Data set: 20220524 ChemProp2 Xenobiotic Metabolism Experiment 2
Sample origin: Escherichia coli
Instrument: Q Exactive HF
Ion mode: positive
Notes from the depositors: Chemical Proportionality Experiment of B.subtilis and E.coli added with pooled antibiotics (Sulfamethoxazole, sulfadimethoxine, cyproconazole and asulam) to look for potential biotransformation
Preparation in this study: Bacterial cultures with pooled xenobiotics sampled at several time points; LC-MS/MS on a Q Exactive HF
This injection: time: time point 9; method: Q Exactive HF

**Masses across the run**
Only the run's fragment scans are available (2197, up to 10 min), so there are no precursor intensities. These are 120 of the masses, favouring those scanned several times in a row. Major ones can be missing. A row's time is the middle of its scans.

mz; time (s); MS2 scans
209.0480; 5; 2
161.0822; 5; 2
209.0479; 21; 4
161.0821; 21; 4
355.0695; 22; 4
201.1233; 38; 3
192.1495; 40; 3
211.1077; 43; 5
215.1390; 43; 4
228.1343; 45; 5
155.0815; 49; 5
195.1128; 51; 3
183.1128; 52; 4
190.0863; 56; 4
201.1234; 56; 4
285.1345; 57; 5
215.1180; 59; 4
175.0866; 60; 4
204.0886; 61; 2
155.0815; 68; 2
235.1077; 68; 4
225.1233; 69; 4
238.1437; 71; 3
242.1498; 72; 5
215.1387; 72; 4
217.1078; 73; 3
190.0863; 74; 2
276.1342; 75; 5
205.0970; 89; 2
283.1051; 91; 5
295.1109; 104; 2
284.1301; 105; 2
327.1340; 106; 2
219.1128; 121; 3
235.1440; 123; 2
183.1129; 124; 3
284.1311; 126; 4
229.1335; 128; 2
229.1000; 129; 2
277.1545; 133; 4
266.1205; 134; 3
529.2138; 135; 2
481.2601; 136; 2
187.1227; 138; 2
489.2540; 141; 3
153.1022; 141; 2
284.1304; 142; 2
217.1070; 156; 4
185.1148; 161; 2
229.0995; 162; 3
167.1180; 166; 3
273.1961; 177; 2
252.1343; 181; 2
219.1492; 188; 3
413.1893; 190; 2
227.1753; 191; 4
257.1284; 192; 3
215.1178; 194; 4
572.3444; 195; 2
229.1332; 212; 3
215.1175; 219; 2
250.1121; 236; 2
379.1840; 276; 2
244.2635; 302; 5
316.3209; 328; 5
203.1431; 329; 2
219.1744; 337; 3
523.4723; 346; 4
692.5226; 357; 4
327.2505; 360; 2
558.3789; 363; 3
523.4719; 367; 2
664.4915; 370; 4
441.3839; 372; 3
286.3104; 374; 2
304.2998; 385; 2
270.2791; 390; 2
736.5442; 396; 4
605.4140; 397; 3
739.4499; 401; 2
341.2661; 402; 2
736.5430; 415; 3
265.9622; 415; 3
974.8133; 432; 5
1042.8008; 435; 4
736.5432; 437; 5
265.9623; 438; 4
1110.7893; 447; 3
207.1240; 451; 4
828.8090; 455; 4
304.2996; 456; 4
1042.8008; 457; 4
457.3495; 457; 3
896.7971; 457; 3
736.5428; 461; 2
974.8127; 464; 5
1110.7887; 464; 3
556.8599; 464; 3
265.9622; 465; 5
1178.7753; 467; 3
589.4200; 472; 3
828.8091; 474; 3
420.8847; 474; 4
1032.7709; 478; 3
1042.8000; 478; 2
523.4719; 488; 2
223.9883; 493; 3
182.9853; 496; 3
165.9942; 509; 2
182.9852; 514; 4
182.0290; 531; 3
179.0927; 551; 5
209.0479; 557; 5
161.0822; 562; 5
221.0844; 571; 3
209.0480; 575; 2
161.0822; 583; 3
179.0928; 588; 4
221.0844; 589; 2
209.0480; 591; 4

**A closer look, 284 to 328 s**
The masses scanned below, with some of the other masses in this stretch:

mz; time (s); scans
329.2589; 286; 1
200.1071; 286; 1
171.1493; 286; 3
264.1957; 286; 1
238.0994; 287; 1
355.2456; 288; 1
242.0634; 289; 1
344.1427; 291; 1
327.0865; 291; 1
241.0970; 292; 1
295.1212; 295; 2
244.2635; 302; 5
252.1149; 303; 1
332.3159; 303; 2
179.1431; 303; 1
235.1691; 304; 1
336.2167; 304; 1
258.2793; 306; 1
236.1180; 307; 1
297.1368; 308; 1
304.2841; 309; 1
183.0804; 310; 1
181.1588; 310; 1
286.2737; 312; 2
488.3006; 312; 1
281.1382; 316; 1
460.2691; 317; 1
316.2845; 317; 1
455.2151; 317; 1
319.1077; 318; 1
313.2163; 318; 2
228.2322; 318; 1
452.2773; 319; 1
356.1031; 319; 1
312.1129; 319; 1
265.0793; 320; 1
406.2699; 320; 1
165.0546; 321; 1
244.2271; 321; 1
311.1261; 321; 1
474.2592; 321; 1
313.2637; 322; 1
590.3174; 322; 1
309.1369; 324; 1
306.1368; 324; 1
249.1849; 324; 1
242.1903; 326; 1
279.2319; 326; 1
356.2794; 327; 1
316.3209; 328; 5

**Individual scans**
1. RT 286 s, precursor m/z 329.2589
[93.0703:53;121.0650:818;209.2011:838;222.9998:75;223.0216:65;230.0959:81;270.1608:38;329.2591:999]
Ion C21H33N2O+, likely [M+H]+ of C21H32N2O; structure open. (p = 0.86).
Peak assignments: 93.0703: C7H9+ | 121.0650: C8H9O+ | 209.2011: C13H25N2+ (loss of C8H8O) | 329.2591: C21H33N2O+ (precursor)

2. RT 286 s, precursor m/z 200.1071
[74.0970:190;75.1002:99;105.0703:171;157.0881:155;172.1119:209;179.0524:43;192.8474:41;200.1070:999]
Composition C13H14NO+; not identified further. (p = 1.00).
Possible structures for C13H13NO [M+H]+ (probability): 0.13 1-(2,6-dimethylphenyl)pyrrole-2-carbaldehyde, Cc1cccc(C)c1-n1cccc1C=O | 0.06 1-(2,3-dimethylphenyl)pyrrole-2-carbaldehyde, Cc1cccc(-n2cccc2C=O)c1C | 0.81 other
Peak assignments: 105.0703: C8H9+ (loss of C5H5NO) | 157.0881: C11H11N+• | 172.1119: C12H14N+ (loss of CO) | 200.1070: C13H14NO+ (precursor)

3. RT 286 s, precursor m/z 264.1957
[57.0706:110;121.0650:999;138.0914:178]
N-[2-(4-hydroxyphenyl)ethyl]octanamide, CCCCCCCC(=O)NCCc1ccc(O)cc1; C16H25NO2, [M+H]+. No standard was run. (p = 0.92). Class: Phenols.
Possible structures for C16H25NO2 [M+H]+ (probability): 0.92 N-[2-(4-hydroxyphenyl)ethyl]octanamide, CCCCCCCC(=O)NCCc1ccc(O)cc1 | 0.08 other
Peak assignments: 57.0706: C4H9+ (piece *CCCC) | 121.0650: C8H9O+ (loss of C8H17NO) | 138.0914: C8H12NO+ (loss of C8H14O)

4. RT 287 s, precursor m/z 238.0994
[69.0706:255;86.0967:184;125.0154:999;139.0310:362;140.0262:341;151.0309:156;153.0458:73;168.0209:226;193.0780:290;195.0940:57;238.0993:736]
Composition C13H17ClNO+; not identified further. (p = 0.96).
Peak assignments: 69.0706: C5H9+ (loss of C8H8ClNO) | 86.0967: C5H12N+ (loss of C8H5ClO) | 125.0154: C7H6Cl+ (loss of C6H11NO) | 139.0310: C8H8Cl+ (loss of C5H9NO) | 140.0262: C7H7ClN+ (loss of C6H10O) | 151.0309: C9H8Cl+ (loss of C4H9NO) | 153.0458: C9H10Cl+ (loss of C4H7NO) | 168.0209: C8H7ClNO+ (loss of C5H10) | 193.0780: C12H14Cl+ (loss of CH3NO) | 195.0940: C12H16Cl+ (loss of HNCO) | 238.0993: C13H17ClNO+ (precursor)

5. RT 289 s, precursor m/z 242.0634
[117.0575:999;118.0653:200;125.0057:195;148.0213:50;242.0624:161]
Ion C14H12NOS+, likely [M+H]+ of C14H11NOS; structure open. (p = 0.99).
Possible structures for C14H11NOS [M+H]+ (probability): 0.21 4-(1H-indol-3-yl-sulfanyl)phenol, Oc1ccc(Sc2c[nH]c3ccccc23)cc1 | 0.15 Oc1ccccc1Sc1c[nH]c2ccccc12 (in silico) | 0.64 other
Peak assignments: 117.0575: C8H7N+• | 118.0653: C8H8N+ (loss of C6H4OS) | 125.0057: C6H5OS+ (loss of C8H7N) | 148.0213: C8H6NS+ (loss of C6H6O) | 242.0624: C14H12NOS+ (precursor)

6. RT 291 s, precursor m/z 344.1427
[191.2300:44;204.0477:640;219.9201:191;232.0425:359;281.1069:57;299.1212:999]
Tentative composition C18H22N3O2S+. (p = 0.52).
Peak assignments: 204.0477: C11H10NOS+ (loss of C7H12N2O) | 232.0425: C12H10NO2S+ (loss of C6H12N2) | 299.1212: C17H19N2OS+ (loss of CH3NO)

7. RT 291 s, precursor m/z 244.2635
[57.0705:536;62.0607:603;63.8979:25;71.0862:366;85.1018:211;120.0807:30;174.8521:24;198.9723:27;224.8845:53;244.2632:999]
Ion C15H34NO+, likely [M+H]+ of C15H33NO; structure open. (p = 0.99).
Possible structures for C15H33NO [M+H]+ (probability): 0.16 2-(tridecan-2-ylamino)ethanol, CCCCCCCCCCCC(C)NCCO | 0.84 other
Peak assignments: 57.0705: C4H9+ (loss of C11H25NO) | 62.0607: C2H8NO+ (loss of C13H26) | 71.0862: C5H11+ (loss of C10H23NO) | 85.1018: C6H13+ (loss of C9H21NO) | 244.2632: C15H34NO+ (precursor)

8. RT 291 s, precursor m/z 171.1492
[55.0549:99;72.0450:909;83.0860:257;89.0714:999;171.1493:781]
Ion C9H19N2O+, likely [M+H]+ of C9H18N2O; structure open. (p = 0.94).
Possible structures for C9H18N2O [M+H]+ (probability): 0.38 3-Cyclohexyl-1,1-dimethylurea, CN(C)C(=O)NC1CCCCC1 | 0.62 other
Peak assignments: 55.0549: C4H7+ (loss of C5H12N2O) | 72.0450: C3H6NO+ (loss of C6H13N) | 83.0860: C6H11+ (loss of C3H8N2O) | 89.0714: C3H9N2O+ (loss of C6H10) | 171.1493: C9H19N2O+ (precursor)

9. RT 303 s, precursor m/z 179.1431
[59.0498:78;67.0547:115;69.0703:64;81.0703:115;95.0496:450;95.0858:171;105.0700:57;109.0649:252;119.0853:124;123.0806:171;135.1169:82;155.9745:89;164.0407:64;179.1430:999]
Composition C12H19O+; not identified further. (p = 1.00).
Peak assignments: 59.0498: C3H7O+ (loss of C9H12) | 67.0547: C5H7+ (loss of C7H12O) | 69.0703: C5H9+ (loss of C7H10O) | 81.0703: C6H9+ (loss of C6H10O) | 95.0496: C6H7O+ (loss of C6H12) | 95.0858: C7H11+ (loss of C5H8O) | 105.0700: C8H9+ (loss of C4H10O) | 109.0649: C7H9O+ (loss of C5H10) | 119.0853: C9H11+ (loss of C3H8O) | 123.0806: C8H11O+ (loss of C4H8) | 135.1169: C10H15+ (loss of C2H4O) | 179.1430: C12H19O+ (precursor)

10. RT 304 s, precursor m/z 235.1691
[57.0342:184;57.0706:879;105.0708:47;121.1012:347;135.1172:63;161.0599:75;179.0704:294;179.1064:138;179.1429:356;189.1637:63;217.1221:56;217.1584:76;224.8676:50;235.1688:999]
Ion C15H23O2+, likely [M+H]+ of C15H22O2; structure open. (p = 0.96).
Peak assignments: 57.0342: C3H5O+ (loss of C12H18O) | 57.0706: C4H9+ (loss of C11H14O2) | 105.0708: C8H9+ (loss of C7H14O2) | 121.1012: C9H13+ (loss of C6H10O2) | 135.1172: C10H15+ (loss of C5H8O2) | 179.1064: C11H15O2+ (loss of C4H8) | 179.1429: C12H19O+ (loss of C3H4O) | 189.1637: C14H21+ (loss of CH2O2) | 217.1584: C15H21O+ (loss of H2O) | 235.1688: C15H23O2+ (precursor)

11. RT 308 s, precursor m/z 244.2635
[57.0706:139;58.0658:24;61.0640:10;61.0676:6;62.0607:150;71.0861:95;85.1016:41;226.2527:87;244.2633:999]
Ion C15H34NO+, likely [M+H]+ of C15H33NO; structure open. (p = 0.97).
Possible structures for C15H33NO [M+H]+ (probability): 0.15 2-(tridecan-2-ylamino)ethanol, CCCCCCCCCCCC(C)NCCO | 0.85 other
Peak assignments: 57.0706: C4H9+ (loss of C11H25NO) | 58.0658: C3H8N+ (loss of C12H26O) | 61.0640: C3H9O+ (loss of C12H25N) | 62.0607: C2H8NO+ (loss of C13H26) | 71.0861: C5H11+ (loss of C10H23NO) | 85.1016: C6H13+ (loss of C9H21NO) | 226.2527: C15H32N+ (loss of H2O) | 244.2633: C15H34NO+ (precursor)

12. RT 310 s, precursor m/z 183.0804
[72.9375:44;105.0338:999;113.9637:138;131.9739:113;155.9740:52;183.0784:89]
Benzophenone, O=C(c1ccccc1)c1ccccc1; C13H10O, [M+H]+. No standard was run. (p = 0.93). Class: Benzene and substituted derivatives.
Possible structures for C13H10O [M+H]+ (probability): 0.93 Benzophenone, O=C(c1ccccc1)c1ccccc1 | 0.07 other
Peak assignments: 105.0338: C7H5O+ benzoyl

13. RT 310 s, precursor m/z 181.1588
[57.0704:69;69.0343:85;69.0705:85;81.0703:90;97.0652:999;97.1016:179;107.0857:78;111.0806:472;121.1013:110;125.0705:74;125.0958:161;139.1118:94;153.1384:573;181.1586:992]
Composition C12H21O+; not identified further. (p = 1.00). Class: Organooxygen compounds.
Peak assignments: 57.0704: C4H9+ (loss of C8H12O) | 69.0343: C4H5O+ (loss of C8H16) | 69.0705: C5H9+ (loss of C7H12O) | 81.0703: C6H9+ (loss of C6H12O) | 97.0652: C6H9O+ (loss of C6H12) | 97.1016: C7H13+ (loss of C5H8O) | 107.0857: C8H11+ (loss of C4H10O) | 111.0806: C7H11O+ (loss of C5H10) | 121.1013: C9H13+ (loss of C3H8O) | 125.0958: C8H13O+ (loss of C4H8) | 139.1118: C9H15O+ (loss of C3H6) | 181.1586: C12H21O+ (precursor)

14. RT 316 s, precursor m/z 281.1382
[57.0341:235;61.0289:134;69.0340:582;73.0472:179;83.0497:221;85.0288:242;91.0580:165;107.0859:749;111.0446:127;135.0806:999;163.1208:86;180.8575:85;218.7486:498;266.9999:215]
Composition C15H21O5+; not identified further. (p = 1.00).
Possible structures for C15H22O6 [M+H-H2O]+ (probability): 0.18 Cc1ccc(C2OC(CO)C(O)C(C(O)CO)O2)cc1C | 0.08 Cc1ccc(C2OCC(O)C(C(O)C(O)CO)O2)cc1C | 0.74 other
Peak assignments: 57.0341: C3H5O+ | 61.0289: C2H5O2+ | 69.0340: C4H5O+ | 83.0497: C5H7O+ (loss of C10H14O4) | 85.0288: C4H5O2+ (loss of C11H16O3) | 107.0859: C8H11+ (loss of C7H10O5) | 111.0446: C6H7O2+ (loss of C9H14O3) | 135.0806: C9H11O+ (loss of C6H10O4)

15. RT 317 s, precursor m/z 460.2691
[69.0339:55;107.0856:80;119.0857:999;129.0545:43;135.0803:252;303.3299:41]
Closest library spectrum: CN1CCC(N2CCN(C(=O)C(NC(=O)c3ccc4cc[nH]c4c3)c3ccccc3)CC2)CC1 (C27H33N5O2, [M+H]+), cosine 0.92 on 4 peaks; too weak to name it. Candidate ion formulas, none certain: C26H38NO6+, score 0.79. Assuming C26H38NO6+: fragments: 135.0803 C9H11O+, 129.0545 C6H9O3+, 119.0857 C9H11+, 107.0856 C8H11+, 69.0339 C4H5O+.

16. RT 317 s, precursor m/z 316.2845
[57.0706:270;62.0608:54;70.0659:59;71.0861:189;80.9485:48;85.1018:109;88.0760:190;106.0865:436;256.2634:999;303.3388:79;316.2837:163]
Composition C18H38NO3+; not identified further. (p = 1.00).
Peak assignments: 57.0706: C4H9+ | 62.0608: C2H8NO+ | 70.0659: C4H8N+ | 71.0861: C5H11+ | 85.1018: C6H13+ | 88.0760: C4H10NO+ | 106.0865: C4H12NO2+ | 256.2634: C16H34NO+ (loss of C2H4O2) | 316.2837: C18H38NO3+ (precursor)

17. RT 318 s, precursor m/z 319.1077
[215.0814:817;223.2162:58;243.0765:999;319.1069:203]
Ion C19H15N2O3+, likely [M+H]+ of C19H14N2O3; structure open. (p = 0.98).
Possible structures for C19H14N2O3 [M+H]+ (probability): 0.06 COc1ccc2[nH]c3c(C(=O)c4ccc(O)cc4)nccc3c2c1 (in silico) | 0.05 COc1cc2c([nH]c3ccccc32)c(C(=O)c2ccc(O)cc2)n1 (in silico) | 0.89 other
Peak assignments: 215.0814: C12H11N2O2+ (loss of C7H4O) | 243.0765: C13H11N2O3+ (loss of C6H4) | 319.1069: C19H15N2O3+ (precursor)

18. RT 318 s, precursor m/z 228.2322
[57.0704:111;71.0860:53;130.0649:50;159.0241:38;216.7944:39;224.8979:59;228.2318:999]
Composition C14H30NO+; not identified further.

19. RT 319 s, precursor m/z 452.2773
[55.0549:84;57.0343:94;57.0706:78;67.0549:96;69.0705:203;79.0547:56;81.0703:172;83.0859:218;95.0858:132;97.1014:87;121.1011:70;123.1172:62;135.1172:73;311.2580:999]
Fragments are those of a lysophosphatidylethanolamine. Mass fits LPE 16:1, C21H42NO7P, as [M+H]+.
Peak assignments: 55.0549: C4H7+ | 57.0343: C3H5O+ | 57.0706: C4H9+ | 67.0549: C5H7+ | 69.0705: C5H9+ | 79.0547: C6H7+ | 81.0703: C6H9+ | 83.0859: C6H11+ | 95.0858: C7H11+ | 97.1014: C7H13+ | 121.1011: C9H13+ | 123.1172: C9H15+ | 135.1172: C10H15+ | 311.2580: C19H35O3+ (loss of C2H8NO4P)

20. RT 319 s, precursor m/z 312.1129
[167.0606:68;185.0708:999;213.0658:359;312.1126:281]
Ion C20H14N3O+, likely [M+H]+ of C20H13N3O; structure open. (p = 0.99).
Possible structures for C20H13N3O [M+H]+ (probability): 0.16 (1H-Indol-3-yl)(9H-pyrido[3,4-b]indol-1-yl)methanone, O=C(c1c[nH]c2ccccc12)c1nccc2c1[nH]c1ccccc12 | 0.10 Marinoquinoline F, O=C(c1c[nH]c2ccccc12)c1nc2ccccc2c2cc[nH]c12 | 0.74 other
Peak assignments: 167.0606: C11H7N2+ (loss of C9H7NO) | 185.0708: C11H9N2O+ (loss of C9H5N) | 312.1126: C20H14N3O+ (precursor)

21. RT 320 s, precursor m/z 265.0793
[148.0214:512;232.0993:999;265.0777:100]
Ion C16H13N2S+, likely [M+H]+ of C16H12N2S; structure open. (p = 0.97).
Possible structures for C16H12N2S [M+H]+ (probability): 0.18 2-(1H-indol-2-ylsulfanyl)-1H-indole, c1ccc2[nH]c(Sc3cc4ccccc4[nH]3)cc2c1 | 0.07 3-(1H-indol-3-ylsulfanyl)-1H-indole, c1ccc2c(Sc3c[nH]c4ccccc34)c[nH]c2c1 | 0.04 5-(1H-indol-5-ylsulfanyl)-1H-indole, c1cc2cc(Sc3ccc4[nH]ccc4c3)ccc2[nH]1 | 0.04 c1ccc2c(c1)NC1c3[nH]c4ccccc4c3SC21 | 0.03 4-(1H-indol-4-ylsulfanyl)-1H-indole, c1cc(Sc2cccc3[nH]ccc23)c2cc[nH]c2c1 | 0.64 other
Peak assignments: 148.0214: C8H6NS+ (loss of C8H7N) | 232.0993: C16H12N2+• | 265.0777: C16H13N2S+ (precursor)

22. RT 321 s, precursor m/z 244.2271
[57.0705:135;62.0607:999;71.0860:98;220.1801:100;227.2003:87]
Putatively N-lauroylethanolamine (C14H29NO2, [M+H]+): CCCCCCCCCCCC(=O)NCCO Chain, branch and double-bond positions are not determined. Belongs to Organic nitrogen compounds / Organonitrogen compounds.
Peak assignments: 57.0705: C4H9+ (loss of C10H21NO2) | 62.0607: C2H8NO+ (loss of C12H22O) | 71.0860: C5H11+ (loss of C9H19NO2) | 227.2003: C14H27O2+ (loss of NH3)

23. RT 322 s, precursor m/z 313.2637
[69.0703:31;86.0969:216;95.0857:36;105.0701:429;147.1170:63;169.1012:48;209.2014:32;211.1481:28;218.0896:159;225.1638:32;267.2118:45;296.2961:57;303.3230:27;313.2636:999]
Tentative composition C21H33N2+. (p = 0.76).
Peak assignments: 69.0703: C5H9+ | 86.0969: C5H12N+ | 95.0857: C7H11+ | 105.0701: C8H9+ | 147.1170: C11H15+ (loss of C10H18N2) | 169.1012: C13H13+ (loss of C8H20N2) | 209.2014: C13H25N2+ (loss of C8H8) | 211.1481: C16H19+ (loss of C5H14N2) | 225.1638: C17H21+ (loss of C4H12N2) | 267.2118: C20H27+ (loss of CH6N2) | 313.2636: C21H33N2+ (precursor)

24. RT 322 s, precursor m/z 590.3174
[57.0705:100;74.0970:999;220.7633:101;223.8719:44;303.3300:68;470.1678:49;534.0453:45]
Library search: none. Candidate ion formulas, none certain: C28H48NO12+, score 0.43. Fragments with one fitting formula: 74.0970 C4H12N+, 57.0705 C4H9+.

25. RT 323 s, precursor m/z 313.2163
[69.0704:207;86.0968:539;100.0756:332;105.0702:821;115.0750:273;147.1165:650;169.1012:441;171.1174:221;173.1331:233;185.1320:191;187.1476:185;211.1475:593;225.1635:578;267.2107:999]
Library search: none. No confident formula. Losses from the precursor: CH2O2 to 267.2107. Fragments with one fitting formula: 173.1331 C13H17+, 171.1174 C13H15+, 169.1012 C13H13+, 147.1165 C11H15+, 105.0702 C8H9+, 100.0756 C5H10NO+, 86.0968 C5H12N+, 69.0704 C5H9+.

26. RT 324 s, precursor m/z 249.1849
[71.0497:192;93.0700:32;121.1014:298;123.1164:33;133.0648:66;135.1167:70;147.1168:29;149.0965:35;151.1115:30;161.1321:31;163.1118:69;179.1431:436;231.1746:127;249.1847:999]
Composition C16H25O2+; not identified further. (p = 0.99).
Peak assignments: 71.0497: C4H7O+ (loss of C12H18O) | 93.0700: C7H9+ (loss of C9H16O2) | 121.1014: C9H13+ (loss of C7H12O2) | 123.1164: C9H15+ (loss of C7H10O2) | 133.0648: C9H9O+ (loss of C7H16O) | 135.1167: C10H15+ (loss of C6H10O2) | 147.1168: C11H15+ (loss of C5H10O2) | 149.0965: C10H13O+ (loss of C6H12O) | 151.1115: C10H15O+ (loss of C6H10O) | 161.1321: C12H17+ (loss of C4H8O2) | 163.1118: C11H15O+ (loss of C5H10O) | 179.1431: C12H19O+ (loss of C4H6O) | 231.1746: C16H23O+ (loss of H2O) | 249.1847: C16H25O2+ (precursor)

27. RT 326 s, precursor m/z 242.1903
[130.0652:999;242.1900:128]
Composition C17H24N+; not identified further. (p = 0.97).
Possible structures (probability): 0.28 2-octylisoquinolin-2-ium, CCCCCCCC[n+]1ccc2ccccc2c1 as [M]+ | 0.04 1-pentyl-2,3,4,9-tetrahydro-1H-carbazole, CCCCCC1CCCc2c1[nH]c1ccccc21 as [M+H]+ | 0.03 N-octyl-3-phenylprop-2-enamide, CCCCCCCCNC(=O)C=Cc1ccccc1 as [M+H-H2O]+ | 0.65 other
Peak assignments: 130.0652: C9H8N+ (loss of C8H16) | 242.1900: C17H24N+ (precursor)

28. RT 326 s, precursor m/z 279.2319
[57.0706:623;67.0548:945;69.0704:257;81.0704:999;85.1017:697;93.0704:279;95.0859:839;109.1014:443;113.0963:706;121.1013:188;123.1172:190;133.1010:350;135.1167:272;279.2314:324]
Composition C18H31O2+; not identified further. (p = 1.00). Class: Fatty Acyls.
Peak assignments: 57.0706: C4H9+ | 67.0548: C5H7+ | 69.0704: C5H9+ | 81.0704: C6H9+ (loss of C12H22O2) | 85.1017: C6H13+ (loss of C12H18O2) | 93.0704: C7H9+ (loss of C11H22O2) | 95.0859: C7H11+ (loss of C11H20O2) | 109.1014: C8H13+ (loss of C10H18O2) | 113.0963: C7H13O+ (loss of C11H18O) | 121.1013: C9H13+ (loss of C9H18O2) | 123.1172: C9H15+ (loss of C9H16O2) | 133.1010: C10H13+ (loss of C8H18O2) | 135.1167: C10H15+ (loss of C8H16O2) | 279.2314: C18H31O2+ (precursor)

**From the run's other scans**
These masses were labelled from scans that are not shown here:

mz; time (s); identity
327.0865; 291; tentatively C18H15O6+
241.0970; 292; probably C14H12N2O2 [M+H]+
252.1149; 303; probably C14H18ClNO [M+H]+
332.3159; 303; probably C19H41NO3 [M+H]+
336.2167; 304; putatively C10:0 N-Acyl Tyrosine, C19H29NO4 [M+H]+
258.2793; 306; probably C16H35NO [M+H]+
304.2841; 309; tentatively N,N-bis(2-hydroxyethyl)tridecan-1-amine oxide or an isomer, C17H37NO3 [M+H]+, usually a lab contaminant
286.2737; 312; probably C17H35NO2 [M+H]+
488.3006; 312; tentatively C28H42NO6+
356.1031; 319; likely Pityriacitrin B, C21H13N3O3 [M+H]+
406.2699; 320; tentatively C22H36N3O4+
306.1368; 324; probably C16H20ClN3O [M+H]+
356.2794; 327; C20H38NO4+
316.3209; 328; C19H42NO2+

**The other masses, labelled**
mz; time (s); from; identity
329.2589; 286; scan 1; probably C21H32N2O [M+H]+
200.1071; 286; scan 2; C13H14NO+
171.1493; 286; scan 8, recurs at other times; probably C9H18N2O [M+H]+ (perhaps background, or a peak's tail)
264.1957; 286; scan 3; N-[2-(4-hydroxyphenyl)ethyl]octanamide, C16H25NO2 [M+H]+
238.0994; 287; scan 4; C13H17ClNO+
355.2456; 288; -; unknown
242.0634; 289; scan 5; probably C14H11NOS [M+H]+
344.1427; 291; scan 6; tentatively C18H22N3O2S+
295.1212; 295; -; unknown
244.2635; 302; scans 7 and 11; probably C15H33NO [M+H]+
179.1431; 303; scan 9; C12H19O+
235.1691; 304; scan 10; probably C15H22O2 [M+H]+
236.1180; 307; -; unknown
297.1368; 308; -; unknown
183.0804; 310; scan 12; Benzophenone, C13H10O [M+H]+, usually a lab contaminant
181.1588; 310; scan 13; C12H21O+
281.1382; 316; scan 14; C15H21O5+
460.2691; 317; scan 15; unknown
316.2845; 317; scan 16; C18H38NO3+
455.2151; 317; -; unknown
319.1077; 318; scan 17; probably C19H14N2O3 [M+H]+
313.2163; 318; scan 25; unknown
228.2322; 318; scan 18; probably C14H30NO+
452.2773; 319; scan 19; LPE 16:1, C21H42NO7P [M+H]+
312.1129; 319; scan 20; probably C20H13N3O [M+H]+
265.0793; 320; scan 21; probably C16H12N2S [M+H]+
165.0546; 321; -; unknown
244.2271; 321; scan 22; putatively N-lauroylethanolamine or an isomer, C14H29NO2 [M+H]+
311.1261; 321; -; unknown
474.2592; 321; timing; probably [M+Na]+ of the molecule that gives 452.2773 (LPE 16:1)
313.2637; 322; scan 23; tentatively C21H33N2+
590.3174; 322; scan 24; unknown
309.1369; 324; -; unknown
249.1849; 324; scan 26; C16H25O2+
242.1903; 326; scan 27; C17H24N+
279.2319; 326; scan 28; C18H31O2+

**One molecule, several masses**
- At 319 s, 2 masses probably come from one molecule, LPE 16:1 (C21H42NO7P): 452.2773 [M+H]+ and 474.2592 [M+Na]+.